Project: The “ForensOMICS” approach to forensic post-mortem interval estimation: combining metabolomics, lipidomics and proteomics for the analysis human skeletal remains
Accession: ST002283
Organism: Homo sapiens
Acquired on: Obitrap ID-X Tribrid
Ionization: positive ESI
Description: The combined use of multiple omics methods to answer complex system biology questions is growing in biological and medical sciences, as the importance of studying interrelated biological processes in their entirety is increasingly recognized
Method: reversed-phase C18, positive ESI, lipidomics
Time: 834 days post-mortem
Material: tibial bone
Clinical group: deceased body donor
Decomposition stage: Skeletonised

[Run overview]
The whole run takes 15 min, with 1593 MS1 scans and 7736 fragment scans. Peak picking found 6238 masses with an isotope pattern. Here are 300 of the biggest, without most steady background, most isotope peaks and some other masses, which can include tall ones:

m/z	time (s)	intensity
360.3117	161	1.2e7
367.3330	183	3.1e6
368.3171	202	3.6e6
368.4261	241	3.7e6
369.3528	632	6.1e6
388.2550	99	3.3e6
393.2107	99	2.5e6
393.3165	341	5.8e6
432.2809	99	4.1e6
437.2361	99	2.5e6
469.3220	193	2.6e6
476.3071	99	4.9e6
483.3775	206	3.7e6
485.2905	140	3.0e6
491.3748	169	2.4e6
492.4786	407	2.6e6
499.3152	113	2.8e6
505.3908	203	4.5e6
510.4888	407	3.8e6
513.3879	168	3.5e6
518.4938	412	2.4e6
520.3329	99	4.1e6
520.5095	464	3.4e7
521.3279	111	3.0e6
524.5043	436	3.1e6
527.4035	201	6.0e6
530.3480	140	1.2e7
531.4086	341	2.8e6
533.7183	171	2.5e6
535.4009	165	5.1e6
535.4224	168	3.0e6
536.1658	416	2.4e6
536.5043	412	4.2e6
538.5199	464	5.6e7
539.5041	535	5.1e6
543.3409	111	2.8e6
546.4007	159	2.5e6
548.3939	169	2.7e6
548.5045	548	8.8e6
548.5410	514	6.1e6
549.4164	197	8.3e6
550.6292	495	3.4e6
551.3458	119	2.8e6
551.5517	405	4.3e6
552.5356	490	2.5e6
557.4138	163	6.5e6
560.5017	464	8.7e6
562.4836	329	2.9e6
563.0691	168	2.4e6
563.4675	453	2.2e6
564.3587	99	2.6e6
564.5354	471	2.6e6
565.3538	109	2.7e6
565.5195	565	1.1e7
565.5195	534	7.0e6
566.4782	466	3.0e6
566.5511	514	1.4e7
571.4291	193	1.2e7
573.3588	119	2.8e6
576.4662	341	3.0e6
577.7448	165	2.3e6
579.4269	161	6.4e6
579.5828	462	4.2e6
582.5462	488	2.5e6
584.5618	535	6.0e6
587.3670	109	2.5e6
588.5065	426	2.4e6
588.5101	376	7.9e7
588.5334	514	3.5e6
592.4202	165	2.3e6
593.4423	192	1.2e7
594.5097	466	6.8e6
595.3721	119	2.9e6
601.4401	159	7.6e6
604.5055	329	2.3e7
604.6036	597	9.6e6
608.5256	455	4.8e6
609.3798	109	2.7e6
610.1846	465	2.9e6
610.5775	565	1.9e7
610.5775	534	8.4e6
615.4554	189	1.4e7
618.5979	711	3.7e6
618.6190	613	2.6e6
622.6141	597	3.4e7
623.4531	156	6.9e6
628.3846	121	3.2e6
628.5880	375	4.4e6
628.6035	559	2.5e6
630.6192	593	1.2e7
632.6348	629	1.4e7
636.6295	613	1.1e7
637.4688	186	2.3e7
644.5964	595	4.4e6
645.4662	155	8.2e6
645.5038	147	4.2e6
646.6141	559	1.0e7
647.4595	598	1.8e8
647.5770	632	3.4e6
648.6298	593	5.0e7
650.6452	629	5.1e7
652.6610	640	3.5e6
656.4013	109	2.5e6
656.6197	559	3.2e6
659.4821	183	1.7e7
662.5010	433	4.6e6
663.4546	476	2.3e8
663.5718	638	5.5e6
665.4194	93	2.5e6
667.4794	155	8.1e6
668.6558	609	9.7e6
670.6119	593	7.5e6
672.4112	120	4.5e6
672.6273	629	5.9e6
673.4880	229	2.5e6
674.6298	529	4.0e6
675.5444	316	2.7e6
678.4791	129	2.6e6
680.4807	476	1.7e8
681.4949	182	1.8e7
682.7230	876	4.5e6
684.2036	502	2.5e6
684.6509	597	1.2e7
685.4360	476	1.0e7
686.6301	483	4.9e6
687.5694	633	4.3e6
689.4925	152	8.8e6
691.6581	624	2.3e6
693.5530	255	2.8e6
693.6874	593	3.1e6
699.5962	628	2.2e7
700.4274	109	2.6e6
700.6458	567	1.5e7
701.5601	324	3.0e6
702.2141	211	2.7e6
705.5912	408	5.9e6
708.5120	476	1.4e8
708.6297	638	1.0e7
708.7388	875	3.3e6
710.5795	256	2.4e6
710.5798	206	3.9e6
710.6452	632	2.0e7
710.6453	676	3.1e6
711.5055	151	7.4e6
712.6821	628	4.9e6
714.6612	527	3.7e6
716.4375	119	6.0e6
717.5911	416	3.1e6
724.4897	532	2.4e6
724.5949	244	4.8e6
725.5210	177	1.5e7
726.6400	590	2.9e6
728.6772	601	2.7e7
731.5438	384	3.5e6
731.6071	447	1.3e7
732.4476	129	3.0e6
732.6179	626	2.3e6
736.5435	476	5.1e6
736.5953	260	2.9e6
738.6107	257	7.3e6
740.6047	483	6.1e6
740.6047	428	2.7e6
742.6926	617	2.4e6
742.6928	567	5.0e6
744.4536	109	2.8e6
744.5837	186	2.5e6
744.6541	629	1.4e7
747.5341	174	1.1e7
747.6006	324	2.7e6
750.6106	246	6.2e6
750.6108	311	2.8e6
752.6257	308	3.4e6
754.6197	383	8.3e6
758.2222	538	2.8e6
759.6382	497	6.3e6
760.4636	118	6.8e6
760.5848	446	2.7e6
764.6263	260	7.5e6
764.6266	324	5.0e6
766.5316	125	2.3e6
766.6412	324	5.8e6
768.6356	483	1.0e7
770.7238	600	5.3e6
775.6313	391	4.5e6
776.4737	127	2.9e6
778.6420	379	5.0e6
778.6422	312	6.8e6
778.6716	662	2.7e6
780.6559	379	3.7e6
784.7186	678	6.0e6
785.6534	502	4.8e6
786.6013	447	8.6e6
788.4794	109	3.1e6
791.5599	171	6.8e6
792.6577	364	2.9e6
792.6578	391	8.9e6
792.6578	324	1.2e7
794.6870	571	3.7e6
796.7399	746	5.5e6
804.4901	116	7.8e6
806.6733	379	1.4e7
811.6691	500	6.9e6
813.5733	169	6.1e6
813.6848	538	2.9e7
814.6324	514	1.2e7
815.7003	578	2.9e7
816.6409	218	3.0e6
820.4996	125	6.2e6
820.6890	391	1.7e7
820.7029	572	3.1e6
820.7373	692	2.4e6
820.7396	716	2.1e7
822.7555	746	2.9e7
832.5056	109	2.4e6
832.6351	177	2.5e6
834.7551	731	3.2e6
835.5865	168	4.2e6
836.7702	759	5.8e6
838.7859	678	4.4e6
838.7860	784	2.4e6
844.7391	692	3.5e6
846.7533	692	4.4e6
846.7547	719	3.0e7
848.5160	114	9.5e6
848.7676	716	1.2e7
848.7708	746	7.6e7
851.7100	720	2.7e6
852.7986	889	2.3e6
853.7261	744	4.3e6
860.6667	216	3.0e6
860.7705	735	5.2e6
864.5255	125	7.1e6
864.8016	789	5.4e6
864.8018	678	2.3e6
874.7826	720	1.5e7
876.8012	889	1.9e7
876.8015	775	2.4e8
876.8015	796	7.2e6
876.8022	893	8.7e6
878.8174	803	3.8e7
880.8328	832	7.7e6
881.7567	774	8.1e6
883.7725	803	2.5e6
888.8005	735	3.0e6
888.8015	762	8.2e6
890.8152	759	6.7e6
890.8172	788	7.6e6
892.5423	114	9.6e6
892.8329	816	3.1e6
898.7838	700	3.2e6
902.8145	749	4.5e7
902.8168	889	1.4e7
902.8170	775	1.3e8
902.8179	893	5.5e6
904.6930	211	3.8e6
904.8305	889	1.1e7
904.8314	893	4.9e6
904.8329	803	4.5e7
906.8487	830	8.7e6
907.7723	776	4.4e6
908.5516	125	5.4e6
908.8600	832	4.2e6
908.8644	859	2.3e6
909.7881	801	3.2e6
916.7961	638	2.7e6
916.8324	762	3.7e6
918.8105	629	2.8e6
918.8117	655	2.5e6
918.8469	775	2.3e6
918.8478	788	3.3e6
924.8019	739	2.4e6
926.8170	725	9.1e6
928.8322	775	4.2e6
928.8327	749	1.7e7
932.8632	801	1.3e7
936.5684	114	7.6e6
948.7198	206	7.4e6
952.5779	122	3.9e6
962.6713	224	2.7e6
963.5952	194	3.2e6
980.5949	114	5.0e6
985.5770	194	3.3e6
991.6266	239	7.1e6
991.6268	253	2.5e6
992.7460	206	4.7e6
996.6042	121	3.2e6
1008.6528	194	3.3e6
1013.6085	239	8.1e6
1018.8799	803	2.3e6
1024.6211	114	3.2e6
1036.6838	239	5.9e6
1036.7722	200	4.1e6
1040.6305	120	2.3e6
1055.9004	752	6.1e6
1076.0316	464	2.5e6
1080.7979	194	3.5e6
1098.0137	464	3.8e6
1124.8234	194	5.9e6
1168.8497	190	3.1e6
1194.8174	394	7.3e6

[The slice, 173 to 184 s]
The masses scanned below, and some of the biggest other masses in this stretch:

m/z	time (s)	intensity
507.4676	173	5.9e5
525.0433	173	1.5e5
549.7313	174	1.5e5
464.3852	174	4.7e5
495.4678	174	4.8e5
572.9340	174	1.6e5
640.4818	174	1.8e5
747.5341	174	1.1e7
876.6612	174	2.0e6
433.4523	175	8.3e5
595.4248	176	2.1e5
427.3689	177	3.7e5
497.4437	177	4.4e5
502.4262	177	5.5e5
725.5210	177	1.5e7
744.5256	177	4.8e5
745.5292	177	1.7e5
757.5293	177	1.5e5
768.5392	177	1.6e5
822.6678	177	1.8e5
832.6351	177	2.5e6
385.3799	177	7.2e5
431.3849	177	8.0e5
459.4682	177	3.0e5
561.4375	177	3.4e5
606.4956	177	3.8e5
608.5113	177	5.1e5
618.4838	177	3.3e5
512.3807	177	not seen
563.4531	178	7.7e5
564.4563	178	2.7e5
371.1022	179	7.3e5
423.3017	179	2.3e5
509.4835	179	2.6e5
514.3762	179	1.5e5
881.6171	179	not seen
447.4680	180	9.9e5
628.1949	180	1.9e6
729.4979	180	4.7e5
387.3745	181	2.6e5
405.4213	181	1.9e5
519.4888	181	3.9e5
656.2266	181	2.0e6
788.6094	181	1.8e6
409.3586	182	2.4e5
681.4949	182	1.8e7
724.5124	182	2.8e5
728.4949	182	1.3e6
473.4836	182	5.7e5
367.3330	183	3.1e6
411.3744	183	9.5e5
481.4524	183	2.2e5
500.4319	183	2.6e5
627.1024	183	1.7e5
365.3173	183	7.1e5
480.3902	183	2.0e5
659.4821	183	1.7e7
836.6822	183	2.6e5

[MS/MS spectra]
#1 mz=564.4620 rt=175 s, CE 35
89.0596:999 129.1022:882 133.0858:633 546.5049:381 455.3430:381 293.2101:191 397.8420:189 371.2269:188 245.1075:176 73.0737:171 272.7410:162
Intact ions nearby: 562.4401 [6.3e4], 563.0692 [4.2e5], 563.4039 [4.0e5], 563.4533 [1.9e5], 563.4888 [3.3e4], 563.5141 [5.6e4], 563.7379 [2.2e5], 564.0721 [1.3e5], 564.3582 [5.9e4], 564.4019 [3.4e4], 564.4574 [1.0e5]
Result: By mass alone: 129.1022 C6H13N2O+, 89.0596 C4H9O2+. No formula scored well. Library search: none. The spectrum may be mixed.

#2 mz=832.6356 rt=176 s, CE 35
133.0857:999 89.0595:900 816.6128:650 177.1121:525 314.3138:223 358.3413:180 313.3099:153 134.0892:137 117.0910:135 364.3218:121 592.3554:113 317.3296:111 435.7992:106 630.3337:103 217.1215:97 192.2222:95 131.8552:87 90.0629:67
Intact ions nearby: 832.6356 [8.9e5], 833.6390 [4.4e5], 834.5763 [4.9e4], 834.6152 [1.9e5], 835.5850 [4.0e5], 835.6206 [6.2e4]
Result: [M+NH4]+ of C42H86O14; a weak lead is CCCCCCCCCCCCCCCCOCCOCCOCCOCCOCCOCCOCCOCCOCCOCCOCCOCCOCCO or something close to it. Likely class: Organooxygen compounds.
Peaks:
- 89.0595 = C4H9O2+
- 117.0910 = C6H13O2+
- 177.1121 = C8H17O4+
- 217.1215 = C14H17O2+
- 313.3099 = C20H41O2+
- 364.3218 = C23H42NO2+
- 592.3554 = C25H54NO14+

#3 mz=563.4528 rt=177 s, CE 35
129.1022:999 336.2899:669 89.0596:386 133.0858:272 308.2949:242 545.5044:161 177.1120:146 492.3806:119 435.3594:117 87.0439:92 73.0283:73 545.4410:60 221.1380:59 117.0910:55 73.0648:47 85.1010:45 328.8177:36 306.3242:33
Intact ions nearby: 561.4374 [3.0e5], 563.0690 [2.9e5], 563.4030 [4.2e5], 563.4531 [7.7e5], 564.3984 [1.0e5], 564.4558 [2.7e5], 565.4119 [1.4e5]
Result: Composition C32H59N4O4+; not identified further.
Peaks:
- 73.0283 = C3H5O2+
- 73.0648 = C4H9O+
- 85.1010 = C6H13+
- 87.0439 = C4H7O2+
- 117.0910 = C6H13O2+
- 129.1022 = C6H13N2O+
- 308.2949 = C20H38NO+
- 336.2899 = C21H38NO2+
- 435.3594 = C26H47N2O3+
- 492.3806 = C28H50N3O4+ (C4H9N lost)
- 545.4410 = C32H57N4O3+ (H2O lost)

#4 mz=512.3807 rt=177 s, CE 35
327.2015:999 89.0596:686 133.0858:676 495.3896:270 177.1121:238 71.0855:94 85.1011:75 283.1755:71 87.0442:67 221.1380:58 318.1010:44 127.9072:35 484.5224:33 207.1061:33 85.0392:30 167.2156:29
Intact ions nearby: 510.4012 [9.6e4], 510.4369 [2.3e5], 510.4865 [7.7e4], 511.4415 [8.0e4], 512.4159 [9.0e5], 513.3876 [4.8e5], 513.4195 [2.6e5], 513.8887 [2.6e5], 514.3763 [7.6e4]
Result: By mass alone: 89.0596 C4H9O2+, 87.0442 C4H7O2+, 85.1011 C6H13+, 71.0855 C5H11+. No formula scored well. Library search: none.

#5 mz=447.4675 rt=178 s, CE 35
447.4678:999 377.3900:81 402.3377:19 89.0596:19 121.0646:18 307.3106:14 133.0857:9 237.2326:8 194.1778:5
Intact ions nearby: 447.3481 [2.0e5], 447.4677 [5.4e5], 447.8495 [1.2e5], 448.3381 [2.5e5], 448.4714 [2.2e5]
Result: [M]+ of C30H59N2; a weak lead is 2-heptadecyl-1,3-dipentylimidazol-1-ium, CCCCCCCCCCCCCCCCCc1n(CCCCC)cc[n+]1CCCCC or something close to it.
Peaks:
- 237.2326 = C15H29N2+
- 307.3106 = C20H39N2+
- 377.3900 = C25H49N2+ (C5H10 lost)
- 447.4678 = precursor

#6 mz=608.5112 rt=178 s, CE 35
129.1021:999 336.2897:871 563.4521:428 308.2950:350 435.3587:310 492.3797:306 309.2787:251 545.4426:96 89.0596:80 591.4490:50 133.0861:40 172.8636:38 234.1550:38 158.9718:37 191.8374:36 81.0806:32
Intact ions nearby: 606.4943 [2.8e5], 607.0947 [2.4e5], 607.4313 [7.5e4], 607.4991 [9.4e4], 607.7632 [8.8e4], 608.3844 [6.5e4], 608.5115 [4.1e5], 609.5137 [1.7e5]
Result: Mass differences fit C2H7N to 563.4521. By mass alone: 129.1021 C6H13N2O+, 89.0596 C4H9O2+. Candidate ion formulas, none certain: C34H66N5O4+, score 0.17. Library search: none.

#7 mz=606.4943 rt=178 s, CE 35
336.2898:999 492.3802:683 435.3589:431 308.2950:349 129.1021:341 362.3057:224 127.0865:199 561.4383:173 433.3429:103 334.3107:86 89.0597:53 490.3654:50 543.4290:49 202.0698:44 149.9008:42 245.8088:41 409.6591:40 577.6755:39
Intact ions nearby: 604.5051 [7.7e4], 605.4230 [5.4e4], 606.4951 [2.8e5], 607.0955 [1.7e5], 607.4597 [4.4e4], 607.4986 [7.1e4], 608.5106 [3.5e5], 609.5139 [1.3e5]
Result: By mass alone: 129.1021 C6H13N2O+, 127.0865 C6H11N2O+, 89.0597 C4H9O2+. No formula scored well. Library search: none.

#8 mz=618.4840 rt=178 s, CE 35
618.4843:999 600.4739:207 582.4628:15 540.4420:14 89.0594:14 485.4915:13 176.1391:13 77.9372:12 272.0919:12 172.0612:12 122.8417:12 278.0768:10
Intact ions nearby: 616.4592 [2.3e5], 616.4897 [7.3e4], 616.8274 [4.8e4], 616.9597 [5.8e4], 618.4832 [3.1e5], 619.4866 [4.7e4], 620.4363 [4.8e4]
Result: Mass differences fit H2O to 600.4739. Candidate ion formulas, none certain: C36H64N3O5+, score 0.81. The first would be C36H63N3O5 as [M+H]+. Assuming C36H64N3O5+: fragments: 600.4739 C36H62N3O4+, 582.4628 C36H60N3O3+, 540.4420 C35H58NO3+, 272.0919 C15H14NO4+, 176.1391 C7H18N3O2+, 172.0612 C7H10NO4+. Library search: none.

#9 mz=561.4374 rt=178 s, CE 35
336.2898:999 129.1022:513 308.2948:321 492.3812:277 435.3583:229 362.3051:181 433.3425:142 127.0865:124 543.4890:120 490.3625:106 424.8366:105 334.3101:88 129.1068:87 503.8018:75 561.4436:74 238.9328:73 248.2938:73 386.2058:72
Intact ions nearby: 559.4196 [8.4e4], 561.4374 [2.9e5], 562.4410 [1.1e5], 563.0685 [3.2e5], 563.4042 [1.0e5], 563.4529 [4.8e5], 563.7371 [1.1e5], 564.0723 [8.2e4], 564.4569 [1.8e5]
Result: Tentative composition C32H57N4O4+. This scan alone may not settle the call.
Peaks:
- 127.0865 = C6H11N2O+
- 129.1022 = C6H13N2O+
- 308.2948 = C20H38NO+
- 334.3101 = C22H40NO+
- 336.2898 = C21H38NO2+
- 362.3051 = C23H40NO2+
- 433.3425 = C26H45N2O3+
- 435.3583 = C26H47N2O3+
- 490.3625 = C28H48N3O4+ (C4H9N lost)
- 561.4436 = precursor

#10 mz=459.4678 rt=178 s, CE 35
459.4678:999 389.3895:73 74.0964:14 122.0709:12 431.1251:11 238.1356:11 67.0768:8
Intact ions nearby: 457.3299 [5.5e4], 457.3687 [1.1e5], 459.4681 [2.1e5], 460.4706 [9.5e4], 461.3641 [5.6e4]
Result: By mass alone: 122.0709 C6H8N3+, 74.0964 C4H12N+. Candidate ion formulas, none certain: C31H59N2+, score 0.18. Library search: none.

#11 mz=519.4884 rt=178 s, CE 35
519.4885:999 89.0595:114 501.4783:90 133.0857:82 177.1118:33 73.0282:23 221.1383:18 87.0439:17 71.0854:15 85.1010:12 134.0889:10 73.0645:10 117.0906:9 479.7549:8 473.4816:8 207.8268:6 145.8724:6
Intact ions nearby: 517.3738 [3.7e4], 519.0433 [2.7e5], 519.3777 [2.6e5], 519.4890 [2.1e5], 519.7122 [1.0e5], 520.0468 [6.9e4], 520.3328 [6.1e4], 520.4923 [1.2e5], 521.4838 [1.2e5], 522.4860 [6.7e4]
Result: Mass differences fit H2O to 501.4783. By mass alone: 117.0906 C6H13O2+, 89.0595 C4H9O2+, 87.0439 C4H7O2+, 85.1010 C6H13+, 73.0645 C4H9O+, 73.0282 C3H5O2+, 71.0854 C5H11+. No formula scored well. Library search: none. The spectrum may be mixed.

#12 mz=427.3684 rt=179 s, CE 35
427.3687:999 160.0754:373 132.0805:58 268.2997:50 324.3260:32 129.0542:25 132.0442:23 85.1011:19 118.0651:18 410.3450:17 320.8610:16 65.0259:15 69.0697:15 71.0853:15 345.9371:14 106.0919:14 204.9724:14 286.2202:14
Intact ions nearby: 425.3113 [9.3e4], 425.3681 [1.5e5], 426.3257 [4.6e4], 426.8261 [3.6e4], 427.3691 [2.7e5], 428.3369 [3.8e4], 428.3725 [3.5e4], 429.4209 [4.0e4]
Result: [M+H]+ of C28H46N2O; a weak lead is CCCCCCCCC=CCCCCCCCCNCCc1c[nH]c2ccc(O)cc12 or something close to it.
Peaks:
- 69.0697 = C5H9+
- 85.1011 = C6H13+
- 118.0651 = C8H8N+
- 132.0442 = C8H6NO+
- 132.0805 = C9H10N+
- 160.0754 = C10H10NO+
- 268.2997 = C18H38N+
- 324.3260 = C21H42NO+
- 427.3687 = precursor

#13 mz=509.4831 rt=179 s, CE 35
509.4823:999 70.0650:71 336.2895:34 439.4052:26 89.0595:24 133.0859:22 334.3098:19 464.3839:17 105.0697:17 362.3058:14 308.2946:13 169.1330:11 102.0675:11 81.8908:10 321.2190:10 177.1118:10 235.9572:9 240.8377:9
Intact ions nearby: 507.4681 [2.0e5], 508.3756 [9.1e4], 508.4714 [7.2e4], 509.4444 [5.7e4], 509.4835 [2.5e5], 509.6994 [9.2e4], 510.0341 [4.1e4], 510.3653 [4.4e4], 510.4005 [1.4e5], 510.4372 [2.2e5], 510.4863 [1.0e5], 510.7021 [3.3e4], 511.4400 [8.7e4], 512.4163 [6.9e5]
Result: By mass alone: 105.0697 C8H9+, 89.0595 C4H9O2+, 70.0650 C4H8N+. No formula scored well. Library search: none.

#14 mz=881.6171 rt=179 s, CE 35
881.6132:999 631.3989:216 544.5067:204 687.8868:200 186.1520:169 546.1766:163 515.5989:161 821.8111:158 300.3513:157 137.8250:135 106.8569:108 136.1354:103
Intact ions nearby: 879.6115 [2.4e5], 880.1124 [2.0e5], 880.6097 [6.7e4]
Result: Tentative composition C44H90NaO15+. This ion alone may not settle the call. Much of the strong signal is not assigned to this ion.

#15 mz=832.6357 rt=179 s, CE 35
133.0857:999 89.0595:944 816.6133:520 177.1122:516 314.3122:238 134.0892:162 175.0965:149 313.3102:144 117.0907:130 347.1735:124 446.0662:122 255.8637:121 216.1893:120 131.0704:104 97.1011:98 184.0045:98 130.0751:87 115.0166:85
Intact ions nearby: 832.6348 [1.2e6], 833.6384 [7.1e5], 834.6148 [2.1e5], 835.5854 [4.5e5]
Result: [M+NH4]+ of C42H86O14; a weak lead is CCCCCCCCCCCCCCCCOCCOCCOCCOCCOCCOCCOCCOCCOCCOCCOCCOCCOCCO or something close to it. Likely class: Organooxygen compounds.
Peaks:
- 89.0595 = C4H9O2+
- 97.1011 = C7H13+
- 117.0907 = C6H13O2+
- 131.0704 = C6H11O3+
- 175.0965 = C8H15O4+
- 177.1122 = C8H17O4+
- 313.3102 = C20H41O2+
- 347.1735 = C19H25NO5+•

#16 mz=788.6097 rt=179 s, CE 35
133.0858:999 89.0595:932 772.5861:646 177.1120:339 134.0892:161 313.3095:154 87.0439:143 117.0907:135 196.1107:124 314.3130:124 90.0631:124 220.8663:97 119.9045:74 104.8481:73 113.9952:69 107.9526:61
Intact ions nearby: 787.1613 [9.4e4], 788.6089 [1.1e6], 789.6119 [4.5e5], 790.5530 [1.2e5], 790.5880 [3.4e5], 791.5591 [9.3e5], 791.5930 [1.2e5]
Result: [M+NH4]+ of C40H82O13; a weak lead is CCCCCCCCCCCCCCCCOCCOCCOCCOCCOCCOCCOCCOCCOCCOCCOCCOCCO or something close to it.
Peaks:
- 87.0439 = C4H7O2+
- 89.0595 = C4H9O2+
- 117.0907 = C6H13O2+
- 177.1120 = C8H17O4+
- 313.3095 = C20H41O2+

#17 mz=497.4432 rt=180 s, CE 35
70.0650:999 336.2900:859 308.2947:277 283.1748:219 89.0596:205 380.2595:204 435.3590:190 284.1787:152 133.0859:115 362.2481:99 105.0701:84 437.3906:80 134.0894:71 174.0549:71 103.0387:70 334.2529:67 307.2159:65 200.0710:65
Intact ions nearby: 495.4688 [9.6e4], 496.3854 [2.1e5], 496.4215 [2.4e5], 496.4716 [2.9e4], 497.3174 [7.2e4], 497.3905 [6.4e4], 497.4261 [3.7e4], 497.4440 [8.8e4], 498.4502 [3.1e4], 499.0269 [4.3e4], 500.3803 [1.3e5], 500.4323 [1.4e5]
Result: By mass alone: 105.0701 C8H9+, 103.0387 C4H7O3+, 89.0596 C4H9O2+, 70.0650 C4H8N+. No formula scored well. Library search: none. The spectrum may be mixed.

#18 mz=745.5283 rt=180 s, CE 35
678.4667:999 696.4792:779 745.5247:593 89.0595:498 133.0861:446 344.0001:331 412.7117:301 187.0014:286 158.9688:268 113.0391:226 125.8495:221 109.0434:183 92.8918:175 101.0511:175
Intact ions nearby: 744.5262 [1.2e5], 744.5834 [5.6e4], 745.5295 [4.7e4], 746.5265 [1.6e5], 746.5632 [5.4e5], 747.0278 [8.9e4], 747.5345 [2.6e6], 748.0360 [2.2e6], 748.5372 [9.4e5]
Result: By mass alone: 113.0391 C9H5+, 89.0595 C4H9O2+. No formula scored well. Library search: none.

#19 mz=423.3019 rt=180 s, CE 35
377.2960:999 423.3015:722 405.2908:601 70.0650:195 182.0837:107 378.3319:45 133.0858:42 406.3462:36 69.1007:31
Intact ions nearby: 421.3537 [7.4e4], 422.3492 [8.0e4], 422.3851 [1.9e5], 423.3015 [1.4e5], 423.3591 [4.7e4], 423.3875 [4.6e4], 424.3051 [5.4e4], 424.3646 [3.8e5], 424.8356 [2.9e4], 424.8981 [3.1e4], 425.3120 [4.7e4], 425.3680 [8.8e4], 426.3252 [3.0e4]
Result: Mass differences fit H2O to 405.2908, CH2O2 to 377.2960. Candidate ion formulas, none certain: C27H39N2O2+, score 0.84. The first would be C27H38N2O2 as [M+H]+. Assuming C27H39N2O2+: assigned ions: 405.2908 C27H37N2O+, 377.2960 C26H37N2+, 70.0650 C4H8N+. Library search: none.

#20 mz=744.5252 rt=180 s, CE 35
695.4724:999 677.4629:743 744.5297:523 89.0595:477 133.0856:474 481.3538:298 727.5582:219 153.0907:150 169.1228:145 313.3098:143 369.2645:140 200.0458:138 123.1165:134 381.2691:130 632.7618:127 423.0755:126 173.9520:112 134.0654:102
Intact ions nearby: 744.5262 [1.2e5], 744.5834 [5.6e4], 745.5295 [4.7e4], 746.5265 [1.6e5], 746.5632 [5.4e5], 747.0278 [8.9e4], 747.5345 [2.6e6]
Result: By mass alone: 169.1228 C10H17O2+, 123.1165 C9H15+, 89.0595 C4H9O2+. No formula scored well. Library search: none.

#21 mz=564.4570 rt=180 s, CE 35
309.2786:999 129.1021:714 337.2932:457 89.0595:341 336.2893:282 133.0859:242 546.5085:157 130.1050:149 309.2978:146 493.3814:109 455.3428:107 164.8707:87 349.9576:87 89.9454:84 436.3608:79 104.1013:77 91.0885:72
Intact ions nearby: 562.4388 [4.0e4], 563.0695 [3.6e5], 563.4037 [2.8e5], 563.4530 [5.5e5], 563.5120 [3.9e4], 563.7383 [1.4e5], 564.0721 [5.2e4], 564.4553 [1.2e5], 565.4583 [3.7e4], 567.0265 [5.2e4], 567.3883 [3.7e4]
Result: Tentative composition C32H59N4O4+. The selected precursor is its M+1 isotope peak.

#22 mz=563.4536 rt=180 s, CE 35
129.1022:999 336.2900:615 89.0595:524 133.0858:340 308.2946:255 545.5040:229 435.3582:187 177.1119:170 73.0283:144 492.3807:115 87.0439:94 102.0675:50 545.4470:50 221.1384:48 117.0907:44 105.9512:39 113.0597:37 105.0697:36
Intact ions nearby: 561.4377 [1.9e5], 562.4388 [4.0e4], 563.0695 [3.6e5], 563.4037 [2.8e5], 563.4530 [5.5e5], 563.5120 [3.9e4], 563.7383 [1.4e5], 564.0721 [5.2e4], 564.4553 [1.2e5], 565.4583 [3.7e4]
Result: Composition C32H59N4O4+; not identified further.
Peaks:
- 73.0283 = C3H5O2+
- 87.0439 = C4H7O2+
- 117.0907 = C6H13O2+
- 129.1022 = C6H13N2O+
- 308.2946 = C20H38NO+
- 336.2900 = C21H38NO2+
- 435.3582 = C26H47N2O3+
- 492.3807 = C28H50N3O4+ (C4H9N lost)

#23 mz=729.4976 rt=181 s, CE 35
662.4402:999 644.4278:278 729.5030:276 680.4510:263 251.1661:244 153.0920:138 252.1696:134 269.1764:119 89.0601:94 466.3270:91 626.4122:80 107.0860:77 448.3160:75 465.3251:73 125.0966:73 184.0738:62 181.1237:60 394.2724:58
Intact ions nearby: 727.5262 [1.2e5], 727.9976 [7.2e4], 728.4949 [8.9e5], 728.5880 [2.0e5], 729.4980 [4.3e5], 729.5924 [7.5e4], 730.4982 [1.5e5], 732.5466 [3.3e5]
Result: Composition C39H70NO11+; not identified further. The selected precursor is its M+1 isotope peak.

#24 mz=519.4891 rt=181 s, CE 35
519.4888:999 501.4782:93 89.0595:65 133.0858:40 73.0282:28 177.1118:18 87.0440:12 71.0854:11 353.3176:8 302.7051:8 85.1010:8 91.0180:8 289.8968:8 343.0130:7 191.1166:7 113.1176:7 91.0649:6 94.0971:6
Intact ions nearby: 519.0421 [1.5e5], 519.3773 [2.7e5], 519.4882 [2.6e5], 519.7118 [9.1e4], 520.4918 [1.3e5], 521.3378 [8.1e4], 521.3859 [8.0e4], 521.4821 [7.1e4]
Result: Mass differences fit H2O to 501.4782. By mass alone: 89.0595 C4H9O2+, 87.0440 C4H7O2+, 85.1010 C6H13+, 73.0282 C3H5O2+, 71.0854 C5H11+. No formula scored well. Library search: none. The spectrum may be mixed.

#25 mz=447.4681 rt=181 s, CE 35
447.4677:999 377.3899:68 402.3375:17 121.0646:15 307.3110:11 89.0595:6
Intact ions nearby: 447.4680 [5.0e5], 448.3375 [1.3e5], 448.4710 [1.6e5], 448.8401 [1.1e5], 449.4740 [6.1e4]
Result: [M]+ of C30H59N2; a weak lead is 2-heptadecyl-1,3-dipentylimidazol-1-ium, CCCCCCCCCCCCCCCCCc1n(CCCCC)cc[n+]1CCCCC or something close to it. Likely class: Azoles.
Peaks:
- 307.3110 = C20H39N2+
- 377.3899 = C25H49N2+ (C5H10 lost)
- 447.4677 = precursor

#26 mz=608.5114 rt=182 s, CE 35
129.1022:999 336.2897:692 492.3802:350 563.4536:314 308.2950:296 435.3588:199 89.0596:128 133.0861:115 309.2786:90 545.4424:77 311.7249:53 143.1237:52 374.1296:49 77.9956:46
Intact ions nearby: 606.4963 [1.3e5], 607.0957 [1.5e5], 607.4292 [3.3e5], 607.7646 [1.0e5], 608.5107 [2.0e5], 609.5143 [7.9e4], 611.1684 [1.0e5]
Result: Mass differences fit C2H7N to 563.4536. By mass alone: 129.1022 C6H13N2O+, 89.0596 C4H9O2+. No formula scored well. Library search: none.

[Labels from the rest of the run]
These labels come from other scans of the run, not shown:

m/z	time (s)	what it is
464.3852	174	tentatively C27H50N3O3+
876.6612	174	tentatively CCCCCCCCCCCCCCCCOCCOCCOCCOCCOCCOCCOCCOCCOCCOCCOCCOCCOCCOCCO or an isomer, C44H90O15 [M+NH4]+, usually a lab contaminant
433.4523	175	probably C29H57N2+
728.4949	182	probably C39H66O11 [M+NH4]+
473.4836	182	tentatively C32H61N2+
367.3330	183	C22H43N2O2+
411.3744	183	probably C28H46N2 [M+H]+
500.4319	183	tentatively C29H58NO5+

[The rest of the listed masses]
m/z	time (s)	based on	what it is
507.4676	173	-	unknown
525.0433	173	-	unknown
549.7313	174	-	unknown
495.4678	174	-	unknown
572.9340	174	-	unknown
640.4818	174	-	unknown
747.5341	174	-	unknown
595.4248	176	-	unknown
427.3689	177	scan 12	tentatively CCCCCCCCC=CCCCCCCCCNCCc1c[nH]c2ccc(O)cc12 or an isomer, C28H46N2O [M+H]+
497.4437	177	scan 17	unknown
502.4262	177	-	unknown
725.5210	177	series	likely a PEG-type polymer or detergent, one of a series with steps of C2H4O
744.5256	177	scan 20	unknown
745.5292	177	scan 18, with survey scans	probably an isotope peak of 744.5256
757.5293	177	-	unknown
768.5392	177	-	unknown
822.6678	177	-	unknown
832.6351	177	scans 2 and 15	tentatively CCCCCCCCCCCCCCCCOCCOCCOCCOCCOCCOCCOCCOCCOCCOCCOCCOCCOCCO or an isomer, C42H86O14 [M+NH4]+, usually a lab contaminant
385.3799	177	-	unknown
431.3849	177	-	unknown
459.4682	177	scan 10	unknown
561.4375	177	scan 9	tentatively C32H57N4O4+
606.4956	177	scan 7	unknown
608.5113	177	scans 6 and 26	unknown
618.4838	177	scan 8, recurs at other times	unknown (perhaps background, or a peak's tail)
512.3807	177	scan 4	unknown
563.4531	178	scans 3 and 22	C32H59N4O4+
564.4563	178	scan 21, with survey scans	probably an isotope peak of 563.4531
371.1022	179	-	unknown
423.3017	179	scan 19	unknown
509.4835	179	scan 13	unknown
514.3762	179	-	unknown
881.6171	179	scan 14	tentatively C44H90NaO15+ (the spectrum may be mixed) (not in the survey scan, so doubtful)
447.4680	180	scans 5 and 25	tentatively 2-heptadecyl-1,3-dipentylimidazol-1-ium or an isomer, C30H59N2 [M]+
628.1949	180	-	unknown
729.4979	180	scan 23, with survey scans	probably an isotope peak of 728.4949
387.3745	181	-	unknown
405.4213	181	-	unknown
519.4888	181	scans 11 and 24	unknown
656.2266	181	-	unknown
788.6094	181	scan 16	tentatively CCCCCCCCCCCCCCCCOCCOCCOCCOCCOCCOCCOCCOCCOCCOCCOCCOCCO or an isomer, C40H82O13 [M+NH4]+, usually a lab contaminant
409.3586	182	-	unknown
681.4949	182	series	likely a PEG-type polymer or detergent, one of a series with steps of C2H4O
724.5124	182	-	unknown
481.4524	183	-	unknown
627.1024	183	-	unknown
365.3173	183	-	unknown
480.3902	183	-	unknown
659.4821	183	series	likely a PEG-type polymer or detergent, one of a series with steps of C2H4O
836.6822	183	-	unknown